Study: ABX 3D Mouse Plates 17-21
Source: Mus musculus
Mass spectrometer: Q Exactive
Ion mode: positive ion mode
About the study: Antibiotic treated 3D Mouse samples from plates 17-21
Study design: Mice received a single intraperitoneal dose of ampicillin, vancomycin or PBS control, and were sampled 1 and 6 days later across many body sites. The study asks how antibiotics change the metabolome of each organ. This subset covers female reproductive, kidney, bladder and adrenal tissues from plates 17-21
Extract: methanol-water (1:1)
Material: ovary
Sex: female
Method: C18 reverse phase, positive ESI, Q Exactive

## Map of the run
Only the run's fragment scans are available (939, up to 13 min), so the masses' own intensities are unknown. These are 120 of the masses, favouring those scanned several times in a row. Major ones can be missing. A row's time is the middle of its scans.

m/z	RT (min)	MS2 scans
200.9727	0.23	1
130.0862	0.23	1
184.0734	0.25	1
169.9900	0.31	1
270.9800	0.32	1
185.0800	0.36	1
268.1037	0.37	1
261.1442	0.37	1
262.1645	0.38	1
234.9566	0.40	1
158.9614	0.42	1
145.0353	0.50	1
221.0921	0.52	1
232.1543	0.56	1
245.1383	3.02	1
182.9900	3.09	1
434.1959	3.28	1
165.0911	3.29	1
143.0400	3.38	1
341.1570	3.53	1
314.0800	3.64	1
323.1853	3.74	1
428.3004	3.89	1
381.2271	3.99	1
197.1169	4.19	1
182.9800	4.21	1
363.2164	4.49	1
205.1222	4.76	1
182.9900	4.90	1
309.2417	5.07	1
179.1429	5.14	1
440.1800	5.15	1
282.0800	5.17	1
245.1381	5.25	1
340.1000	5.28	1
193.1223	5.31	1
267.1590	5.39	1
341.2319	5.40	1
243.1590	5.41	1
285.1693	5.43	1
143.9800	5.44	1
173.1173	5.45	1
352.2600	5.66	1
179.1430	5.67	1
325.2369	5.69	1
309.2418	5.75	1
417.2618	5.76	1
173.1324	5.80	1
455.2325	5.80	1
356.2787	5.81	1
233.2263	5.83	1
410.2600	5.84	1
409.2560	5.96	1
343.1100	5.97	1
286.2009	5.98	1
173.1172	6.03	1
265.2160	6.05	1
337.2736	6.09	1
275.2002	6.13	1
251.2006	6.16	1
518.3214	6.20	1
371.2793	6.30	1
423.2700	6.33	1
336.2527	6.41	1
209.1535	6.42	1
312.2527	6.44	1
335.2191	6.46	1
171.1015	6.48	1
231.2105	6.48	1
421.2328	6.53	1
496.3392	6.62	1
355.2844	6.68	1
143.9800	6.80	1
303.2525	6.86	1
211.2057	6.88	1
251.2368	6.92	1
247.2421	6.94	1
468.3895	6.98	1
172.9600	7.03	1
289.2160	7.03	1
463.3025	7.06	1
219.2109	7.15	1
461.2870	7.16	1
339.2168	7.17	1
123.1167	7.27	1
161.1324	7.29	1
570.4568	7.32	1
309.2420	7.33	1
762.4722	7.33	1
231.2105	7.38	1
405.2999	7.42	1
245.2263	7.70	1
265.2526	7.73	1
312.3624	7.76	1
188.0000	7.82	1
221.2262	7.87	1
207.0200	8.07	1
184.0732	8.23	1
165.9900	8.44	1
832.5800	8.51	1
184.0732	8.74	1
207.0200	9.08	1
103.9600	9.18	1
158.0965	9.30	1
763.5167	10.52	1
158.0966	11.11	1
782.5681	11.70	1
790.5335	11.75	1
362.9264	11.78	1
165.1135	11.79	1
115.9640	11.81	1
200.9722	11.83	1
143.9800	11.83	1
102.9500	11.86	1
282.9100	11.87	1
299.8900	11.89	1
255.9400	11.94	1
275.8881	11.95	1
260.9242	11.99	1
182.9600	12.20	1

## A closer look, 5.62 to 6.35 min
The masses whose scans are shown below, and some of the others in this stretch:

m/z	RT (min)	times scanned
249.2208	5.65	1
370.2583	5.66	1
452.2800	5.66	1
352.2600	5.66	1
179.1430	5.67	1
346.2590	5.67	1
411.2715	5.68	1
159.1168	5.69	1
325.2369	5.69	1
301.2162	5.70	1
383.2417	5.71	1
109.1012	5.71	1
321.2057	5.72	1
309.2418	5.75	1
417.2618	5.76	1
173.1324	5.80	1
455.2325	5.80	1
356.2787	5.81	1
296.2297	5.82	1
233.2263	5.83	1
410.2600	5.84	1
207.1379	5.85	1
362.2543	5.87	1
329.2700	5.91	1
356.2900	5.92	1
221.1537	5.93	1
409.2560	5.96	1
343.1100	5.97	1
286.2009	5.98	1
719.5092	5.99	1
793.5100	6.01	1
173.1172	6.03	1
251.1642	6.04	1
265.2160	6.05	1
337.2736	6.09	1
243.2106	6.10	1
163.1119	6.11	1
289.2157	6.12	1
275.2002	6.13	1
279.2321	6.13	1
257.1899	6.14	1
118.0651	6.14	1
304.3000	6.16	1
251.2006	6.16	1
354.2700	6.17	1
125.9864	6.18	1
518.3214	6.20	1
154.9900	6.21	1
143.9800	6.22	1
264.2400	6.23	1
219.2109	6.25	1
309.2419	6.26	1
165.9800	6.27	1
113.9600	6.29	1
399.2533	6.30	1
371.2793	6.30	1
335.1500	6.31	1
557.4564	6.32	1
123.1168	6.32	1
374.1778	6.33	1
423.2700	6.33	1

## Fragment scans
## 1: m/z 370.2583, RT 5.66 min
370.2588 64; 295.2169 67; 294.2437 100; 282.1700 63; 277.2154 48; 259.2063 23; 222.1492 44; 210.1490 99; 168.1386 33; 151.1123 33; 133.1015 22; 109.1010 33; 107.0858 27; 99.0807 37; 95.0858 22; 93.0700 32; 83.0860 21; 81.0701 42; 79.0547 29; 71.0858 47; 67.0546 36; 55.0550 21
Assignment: Fragments with one fitting formula: 168.1386 C10H18NO+, 151.1123 C10H15O+, 133.1015 C10H13+, 109.1010 C8H13+, 107.0858 C8H11+, 99.0807 C6H11O+, 95.0858 C7H11+, 93.0700 C7H9+, 83.0860 C6H11+, 81.0701 C6H9+, 79.0547 C6H7+, 71.0858 C5H11+, 67.0546 C5H7+.

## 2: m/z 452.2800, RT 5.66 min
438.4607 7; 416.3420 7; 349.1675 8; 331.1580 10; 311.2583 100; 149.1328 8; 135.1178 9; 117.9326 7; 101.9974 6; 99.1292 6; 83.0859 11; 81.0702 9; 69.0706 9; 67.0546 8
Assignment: Candidate ion formulas, none certain: C28H38NO4+, score 0.53. The first would be C28H37NO4 as [M+H]+. Under C28H38NO4+: assigned product ions: 149.1328 C11H17+, 83.0859 C6H11+, 81.0702 C6H9+, 69.0706 C5H9+, 67.0546 C5H7+.

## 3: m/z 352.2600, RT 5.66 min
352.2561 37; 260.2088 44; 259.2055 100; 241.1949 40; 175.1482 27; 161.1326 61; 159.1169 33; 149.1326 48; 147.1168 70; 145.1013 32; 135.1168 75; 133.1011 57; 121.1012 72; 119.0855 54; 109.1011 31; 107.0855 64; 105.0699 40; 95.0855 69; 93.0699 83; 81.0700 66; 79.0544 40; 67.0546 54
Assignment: Candidate ion formulas, none certain: C19H34N3O3+, score 0.20. Fragments with one fitting formula: 161.1326 C12H17+, 159.1169 C12H15+, 149.1326 C11H17+, 147.1168 C11H15+, 145.1013 C11H13+, 135.1168 C10H15+, 133.1011 C10H13+, 121.1012 C9H13+, 119.0855 C9H11+, 109.1011 C8H13+, 107.0855 C8H11+, 105.0699 C8H9+, 95.0855 C7H11+, 93.0699 C7H9+, 81.0700 C6H9+, 79.0544 C6H7+, 67.0546 C5H7+.

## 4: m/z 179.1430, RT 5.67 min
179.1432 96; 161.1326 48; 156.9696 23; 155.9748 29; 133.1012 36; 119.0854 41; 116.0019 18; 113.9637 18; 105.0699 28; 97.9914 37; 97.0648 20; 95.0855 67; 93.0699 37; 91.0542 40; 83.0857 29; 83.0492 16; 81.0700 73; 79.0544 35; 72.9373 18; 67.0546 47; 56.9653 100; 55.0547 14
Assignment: Ion C12H19O+, likely [M+H]+ of C12H18O; structure open.
Chance of each structure for C12H18O [M+H]+: 2-cyclohexylidenecyclohexan-1-one, O=C1CCCCC1=C1CCCCC1 (0.19) | dodeca-2,4,6-trienal, CCCCCC=CC=CC=CC=O (0.05) | other (0.76)
Assigned peaks: 55.0547 C4H7+ loss of C8H12O | 67.0546 C5H7+ loss of C7H12O | 79.0544 C6H7+ loss of C6H12O | 81.0700 C6H9+ loss of C6H10O | 83.0492 C5H7O+ loss of C7H12 | 83.0857 C6H11+ loss of C6H8O | 91.0542 C7H7+ loss of C5H12O | 93.0699 C7H9+ loss of C5H10O | 95.0855 C7H11+ loss of C5H8O | 97.0648 C6H9O+ loss of C6H10 | 105.0699 C8H9+ loss of C4H10O | 119.0854 C9H11+ loss of C3H8O | 133.1012 C10H13+ loss of C2H6O | 161.1326 C12H17+ loss of H2O | 179.1432 C12H19O+ precursor

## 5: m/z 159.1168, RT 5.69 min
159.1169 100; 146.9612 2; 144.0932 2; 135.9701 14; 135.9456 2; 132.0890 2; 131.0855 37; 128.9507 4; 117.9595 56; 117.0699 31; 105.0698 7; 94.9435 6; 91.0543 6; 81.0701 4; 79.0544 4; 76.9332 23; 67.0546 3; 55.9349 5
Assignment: The ion is C12H15+.

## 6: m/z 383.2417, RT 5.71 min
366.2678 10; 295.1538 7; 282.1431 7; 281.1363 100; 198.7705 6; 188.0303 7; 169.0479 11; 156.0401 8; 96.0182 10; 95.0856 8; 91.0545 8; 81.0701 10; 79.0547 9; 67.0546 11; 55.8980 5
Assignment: Fragments with one fitting formula: 95.0856 C7H11+, 91.0545 C7H7+, 81.0701 C6H9+, 79.0547 C6H7+, 67.0546 C5H7+.

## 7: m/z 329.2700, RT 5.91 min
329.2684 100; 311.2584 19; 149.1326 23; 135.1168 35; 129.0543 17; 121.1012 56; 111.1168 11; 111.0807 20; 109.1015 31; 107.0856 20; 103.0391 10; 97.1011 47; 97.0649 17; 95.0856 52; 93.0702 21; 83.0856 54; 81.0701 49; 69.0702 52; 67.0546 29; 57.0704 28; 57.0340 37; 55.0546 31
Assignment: [M+H]+ of MG 16:1, C19H36O4.
Assigned peaks: 55.0546 C4H7+ | 57.0340 C3H5O+ | 57.0704 C4H9+ | 67.0546 C5H7+ | 69.0702 C5H9+ | 81.0701 C6H9+ | 83.0856 C6H11+ | 93.0702 C7H9+ | 95.0856 C7H11+ | 97.0649 C6H9O+ | 97.1011 C7H13+ | 103.0391 C4H7O3+ | 107.0856 C8H11+ | 109.1015 C8H13+ | 111.0807 C7H11O+ | 111.1168 C8H15+ | 121.1012 C9H13+ | 129.0543 C6H9O3+ | 135.1168 C10H15+ | 149.1326 C11H17+ | 311.2584 C19H35O3+ loss of H2O | 329.2684 C19H37O4+ precursor

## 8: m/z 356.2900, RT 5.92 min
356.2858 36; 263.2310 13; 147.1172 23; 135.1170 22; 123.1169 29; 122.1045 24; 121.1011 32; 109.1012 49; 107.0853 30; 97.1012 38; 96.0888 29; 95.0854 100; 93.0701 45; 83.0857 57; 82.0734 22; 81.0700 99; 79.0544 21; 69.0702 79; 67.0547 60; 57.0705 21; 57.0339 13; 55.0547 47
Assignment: Candidate ion formulas, none certain: C19H38N3O3+, score 0.25. Fragments with one fitting formula: 147.1172 C11H15+, 135.1170 C10H15+, 123.1169 C9H15+, 121.1011 C9H13+, 109.1012 C8H13+, 107.0853 C8H11+, 97.1012 C7H13+, 95.0854 C7H11+, 93.0701 C7H9+, 83.0857 C6H11+, 81.0700 C6H9+, 79.0544 C6H7+, 69.0702 C5H9+, 67.0547 C5H7+, 57.0339 C3H5O+, 55.0547 C4H7+.

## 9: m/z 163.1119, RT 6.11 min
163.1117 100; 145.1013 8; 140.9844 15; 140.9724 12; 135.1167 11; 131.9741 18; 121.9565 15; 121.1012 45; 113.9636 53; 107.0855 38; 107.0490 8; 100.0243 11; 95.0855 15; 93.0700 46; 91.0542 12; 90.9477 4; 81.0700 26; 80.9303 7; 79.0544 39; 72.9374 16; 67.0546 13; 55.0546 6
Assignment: Best ion formula, uncertain: C11H15O+.
Chance of each structure for C11H16O2 [M+H-H2O]+: Dihydroactinidiolide, CC1(C)CCCC2(C)OC(=O)C=C12 (0.14) | other (0.86)
Assigned peaks: 55.0546 C4H7+ loss of C7H8O | 67.0546 C5H7+ loss of C6H8O | 79.0544 C6H7+ loss of C5H8O | 81.0700 C6H9+ loss of C5H6O | 91.0542 C7H7+ loss of C4H8O | 93.0700 C7H9+ loss of C4H6O | 95.0855 C7H11+ loss of C4H4O | 107.0490 C7H7O+ loss of C4H8 | 107.0855 C8H11+ loss of C3H4O | 121.1012 C9H13+ loss of C2H2O | 135.1167 C10H15+ loss of CO | 145.1013 C11H13+ loss of H2O | 163.1117 C11H15O+ precursor

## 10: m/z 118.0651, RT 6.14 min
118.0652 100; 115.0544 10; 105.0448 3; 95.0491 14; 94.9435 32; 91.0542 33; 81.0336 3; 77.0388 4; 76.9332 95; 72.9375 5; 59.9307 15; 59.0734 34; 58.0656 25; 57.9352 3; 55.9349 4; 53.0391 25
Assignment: The ion is C8H8N+.

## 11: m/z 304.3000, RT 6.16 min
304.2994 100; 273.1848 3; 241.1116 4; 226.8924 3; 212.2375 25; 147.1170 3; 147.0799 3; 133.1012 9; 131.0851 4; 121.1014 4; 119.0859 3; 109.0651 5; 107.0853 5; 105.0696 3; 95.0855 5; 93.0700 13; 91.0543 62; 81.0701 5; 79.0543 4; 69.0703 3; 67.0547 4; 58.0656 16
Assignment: Likely Benzododecinium, CCCCCCCCCCCC[N+](C)(C)Cc1ccccc1 or a close isomer (C21H38N, [M]+). Likely class: Benzene and substituted derivatives.
Assigned peaks: 58.0656 C3H8N+ | 67.0547 C5H7+ | 69.0703 C5H9+ | 79.0543 C6H7+ | 81.0701 C6H9+ | 91.0543 C7H7+ | 93.0700 C7H9+ | 95.0855 C7H11+ | 105.0696 C8H9+ loss of C13H29N | 107.0853 C8H11+ loss of C13H27N | 119.0859 C9H11+ loss of C12H27N | 121.1014 C9H13+ loss of C12H25N | 131.0851 C10H11+ | 133.1012 C10H13+ loss of C11H25N | 147.1170 C11H15+ loss of C10H23N | 212.2375 C14H30N+ loss of C7H8 | 304.2994 C21H38N+ precursor

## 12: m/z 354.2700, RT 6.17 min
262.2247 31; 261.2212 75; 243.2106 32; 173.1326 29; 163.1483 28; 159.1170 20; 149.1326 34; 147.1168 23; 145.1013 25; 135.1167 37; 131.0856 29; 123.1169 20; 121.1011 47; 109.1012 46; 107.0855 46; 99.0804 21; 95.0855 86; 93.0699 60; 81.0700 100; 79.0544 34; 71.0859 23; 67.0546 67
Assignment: Fragments with one fitting formula: 149.1326 C11H17+, 147.1168 C11H15+, 145.1013 C11H13+, 135.1167 C10H15+, 131.0856 C10H11+, 123.1169 C9H15+, 121.1011 C9H13+, 109.1012 C8H13+, 107.0855 C8H11+, 99.0804 C6H11O+, 95.0855 C7H11+, 93.0699 C7H9+, 81.0700 C6H9+, 79.0544 C6H7+, 71.0859 C5H11+, 67.0546 C5H7+.

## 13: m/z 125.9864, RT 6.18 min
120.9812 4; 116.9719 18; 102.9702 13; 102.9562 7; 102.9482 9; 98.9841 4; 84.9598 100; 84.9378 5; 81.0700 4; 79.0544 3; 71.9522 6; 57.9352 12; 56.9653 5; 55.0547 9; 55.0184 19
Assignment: Likely inorganic or metal-containing ion.

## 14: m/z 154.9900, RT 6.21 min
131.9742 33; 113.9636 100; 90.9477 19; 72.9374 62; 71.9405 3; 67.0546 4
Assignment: Likely inorganic or metal-containing ion.

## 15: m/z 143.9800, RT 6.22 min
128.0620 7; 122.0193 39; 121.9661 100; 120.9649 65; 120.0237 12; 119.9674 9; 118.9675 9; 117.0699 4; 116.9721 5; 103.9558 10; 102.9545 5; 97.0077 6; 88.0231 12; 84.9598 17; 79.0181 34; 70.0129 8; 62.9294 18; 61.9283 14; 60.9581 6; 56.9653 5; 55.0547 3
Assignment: Likely inorganic or metal-containing ion.

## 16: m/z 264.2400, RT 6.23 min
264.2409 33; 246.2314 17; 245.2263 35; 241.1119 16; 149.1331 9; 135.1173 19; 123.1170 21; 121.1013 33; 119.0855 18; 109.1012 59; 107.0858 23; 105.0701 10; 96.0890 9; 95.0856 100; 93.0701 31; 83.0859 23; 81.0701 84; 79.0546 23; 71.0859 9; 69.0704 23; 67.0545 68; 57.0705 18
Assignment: Best ion formula, uncertain: C18H31O+. Likely class: Fatty Acyls. The selected precursor is its M+1 isotope peak.

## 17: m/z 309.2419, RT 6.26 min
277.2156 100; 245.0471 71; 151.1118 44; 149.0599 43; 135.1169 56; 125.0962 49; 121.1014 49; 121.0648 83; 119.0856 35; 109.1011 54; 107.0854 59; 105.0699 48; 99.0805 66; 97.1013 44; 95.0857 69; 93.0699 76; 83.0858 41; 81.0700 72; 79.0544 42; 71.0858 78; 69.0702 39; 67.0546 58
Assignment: Tentatively the lipid FA 18:3;O methyl ester (C19H32O3, [M+H]+).
Assigned peaks: 67.0546 C5H7+ | 69.0702 C5H9+ | 71.0858 C5H11+ | 79.0544 C6H7+ | 81.0700 C6H9+ | 83.0858 C6H11+ | 93.0699 C7H9+ | 95.0857 C7H11+ | 97.1013 C7H13+ | 99.0805 C6H11O+ | 105.0699 C8H9+ | 107.0854 C8H11+ | 109.1011 C8H13+ | 119.0856 C9H11+ loss of C10H22O3 | 121.0648 C8H9O+ loss of C11H24O2 | 121.1014 C9H13+ loss of C10H20O3 | 125.0962 C8H13O+ loss of C11H20O2 | 135.1169 C10H15+ loss of C9H18O3 | 149.0599 C9H9O2+ | 151.1118 C10H15O+ loss of C9H18O2 | 277.2156 C18H29O2+ loss of CH4O

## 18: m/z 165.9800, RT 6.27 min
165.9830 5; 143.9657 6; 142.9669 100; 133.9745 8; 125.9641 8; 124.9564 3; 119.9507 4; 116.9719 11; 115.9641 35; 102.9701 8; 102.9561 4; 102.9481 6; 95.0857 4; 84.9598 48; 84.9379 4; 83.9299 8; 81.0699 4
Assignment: Likely inorganic or metal-containing ion.

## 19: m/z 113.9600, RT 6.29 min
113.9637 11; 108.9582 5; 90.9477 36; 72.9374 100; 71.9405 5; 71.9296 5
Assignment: Likely inorganic or metal-containing ion.

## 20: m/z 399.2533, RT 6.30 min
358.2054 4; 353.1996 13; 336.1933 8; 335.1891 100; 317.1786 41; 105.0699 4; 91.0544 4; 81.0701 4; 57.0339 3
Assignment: Best ion formula, uncertain: C25H35O4+. This scan alone may not settle the call. Some main peaks are unassigned, so the spectrum may be mixed.

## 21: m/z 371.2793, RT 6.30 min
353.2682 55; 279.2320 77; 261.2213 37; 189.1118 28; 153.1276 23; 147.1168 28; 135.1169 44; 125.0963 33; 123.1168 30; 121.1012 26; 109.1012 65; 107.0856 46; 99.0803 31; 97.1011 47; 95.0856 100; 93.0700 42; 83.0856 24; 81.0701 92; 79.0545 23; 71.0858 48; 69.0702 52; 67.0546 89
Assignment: Ion C21H39O5+, likely [M+H]+ of C21H38O5; structure open.
Assigned peaks: 67.0546 C5H7+ | 69.0702 C5H9+ | 71.0858 C5H11+ | 79.0545 C6H7+ | 81.0701 C6H9+ | 83.0856 C6H11+ | 93.0700 C7H9+ | 95.0856 C7H11+ | 97.1011 C7H13+ | 99.0803 C6H11O+ | 107.0856 C8H11+ | 109.1012 C8H13+ | 121.1012 C9H13+ | 123.1168 C9H15+ | 125.0963 C8H13O+ | 135.1169 C10H15+ | 147.1168 C11H15+ | 153.1276 C10H17O+ | 189.1118 C9H17O4+ loss of C12H22O | 261.2213 C18H29O+ | 279.2320 C18H31O2+ loss of C3H8O3 | 353.2682 C21H37O4+ loss of H2O

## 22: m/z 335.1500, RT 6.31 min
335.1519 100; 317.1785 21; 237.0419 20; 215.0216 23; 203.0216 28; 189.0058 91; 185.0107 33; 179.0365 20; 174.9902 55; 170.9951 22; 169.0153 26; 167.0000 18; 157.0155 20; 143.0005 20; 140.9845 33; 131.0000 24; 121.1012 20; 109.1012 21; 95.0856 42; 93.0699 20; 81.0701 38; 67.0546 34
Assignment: Reads as nickel adduct ion (NiC16H27N3O+). This scan alone may not settle the call.

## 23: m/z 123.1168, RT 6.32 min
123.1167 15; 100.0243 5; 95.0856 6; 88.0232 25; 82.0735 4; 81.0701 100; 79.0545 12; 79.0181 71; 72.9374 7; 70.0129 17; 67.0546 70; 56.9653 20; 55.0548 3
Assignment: Best ion formula, uncertain: C9H15+.
Assigned peaks: 67.0546 C5H7+ loss of C4H8 | 79.0545 C6H7+ loss of C3H8 | 81.0701 C6H9+ loss of C3H6 | 95.0856 C7H11+ loss of C2H4 | 123.1167 C9H15+ precursor

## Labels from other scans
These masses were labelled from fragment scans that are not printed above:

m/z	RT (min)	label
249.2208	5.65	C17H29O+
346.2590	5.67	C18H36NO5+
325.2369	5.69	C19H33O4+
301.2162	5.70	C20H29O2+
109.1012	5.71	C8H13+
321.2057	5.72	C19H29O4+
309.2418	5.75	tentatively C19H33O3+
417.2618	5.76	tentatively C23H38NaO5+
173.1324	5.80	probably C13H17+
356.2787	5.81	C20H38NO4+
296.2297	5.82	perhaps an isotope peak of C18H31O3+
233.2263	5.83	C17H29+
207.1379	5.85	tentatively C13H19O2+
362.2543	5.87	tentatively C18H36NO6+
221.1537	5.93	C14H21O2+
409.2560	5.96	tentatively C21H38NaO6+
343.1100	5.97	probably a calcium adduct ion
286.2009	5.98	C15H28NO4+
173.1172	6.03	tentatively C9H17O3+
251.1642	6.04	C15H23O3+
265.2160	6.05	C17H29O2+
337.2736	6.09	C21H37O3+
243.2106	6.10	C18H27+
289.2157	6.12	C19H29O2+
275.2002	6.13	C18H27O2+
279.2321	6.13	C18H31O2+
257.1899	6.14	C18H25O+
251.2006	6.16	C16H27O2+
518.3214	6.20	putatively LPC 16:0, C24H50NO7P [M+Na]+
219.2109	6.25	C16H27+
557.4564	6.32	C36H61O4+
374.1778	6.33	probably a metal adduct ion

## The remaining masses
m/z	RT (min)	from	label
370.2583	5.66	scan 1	unassigned
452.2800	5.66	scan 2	unassigned
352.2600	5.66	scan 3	unassigned
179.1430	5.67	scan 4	probably C12H18O [M+H]+
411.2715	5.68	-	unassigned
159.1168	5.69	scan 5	probably C12H15+
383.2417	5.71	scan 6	unassigned
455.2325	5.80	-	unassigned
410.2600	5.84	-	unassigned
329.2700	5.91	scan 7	MG 16:1, C19H36O4 [M+H]+
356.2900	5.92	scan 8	unassigned
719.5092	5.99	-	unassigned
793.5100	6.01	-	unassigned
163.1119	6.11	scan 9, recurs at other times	tentatively C11H15O+ (perhaps background, or a peak's tail)
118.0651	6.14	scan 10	probably C8H8N+
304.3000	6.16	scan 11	likely Benzododecinium or an isomer, C21H38N [M]+, usually a lab contaminant
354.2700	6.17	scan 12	unassigned
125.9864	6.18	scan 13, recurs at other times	probably an inorganic or metal-containing ion (perhaps background, or a peak's tail)
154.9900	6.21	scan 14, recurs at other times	probably an inorganic or metal-containing ion (perhaps background, or a peak's tail)
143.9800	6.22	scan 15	probably an inorganic or metal-containing ion
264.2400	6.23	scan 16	perhaps an isotope peak of C18H31O+
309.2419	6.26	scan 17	tentatively FA 18:3;O methyl ester, C19H32O3 [M+H]+
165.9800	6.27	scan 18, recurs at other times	probably an inorganic or metal-containing ion (perhaps background, or a peak's tail)
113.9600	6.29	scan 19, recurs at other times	probably an inorganic or metal-containing ion (perhaps background, or a peak's tail)
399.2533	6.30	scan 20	tentatively C25H35O4+ (the spectrum may be mixed)
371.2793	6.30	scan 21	probably C21H38O5 [M+H]+
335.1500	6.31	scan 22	probably a nickel adduct ion
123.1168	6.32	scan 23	tentatively C9H15+
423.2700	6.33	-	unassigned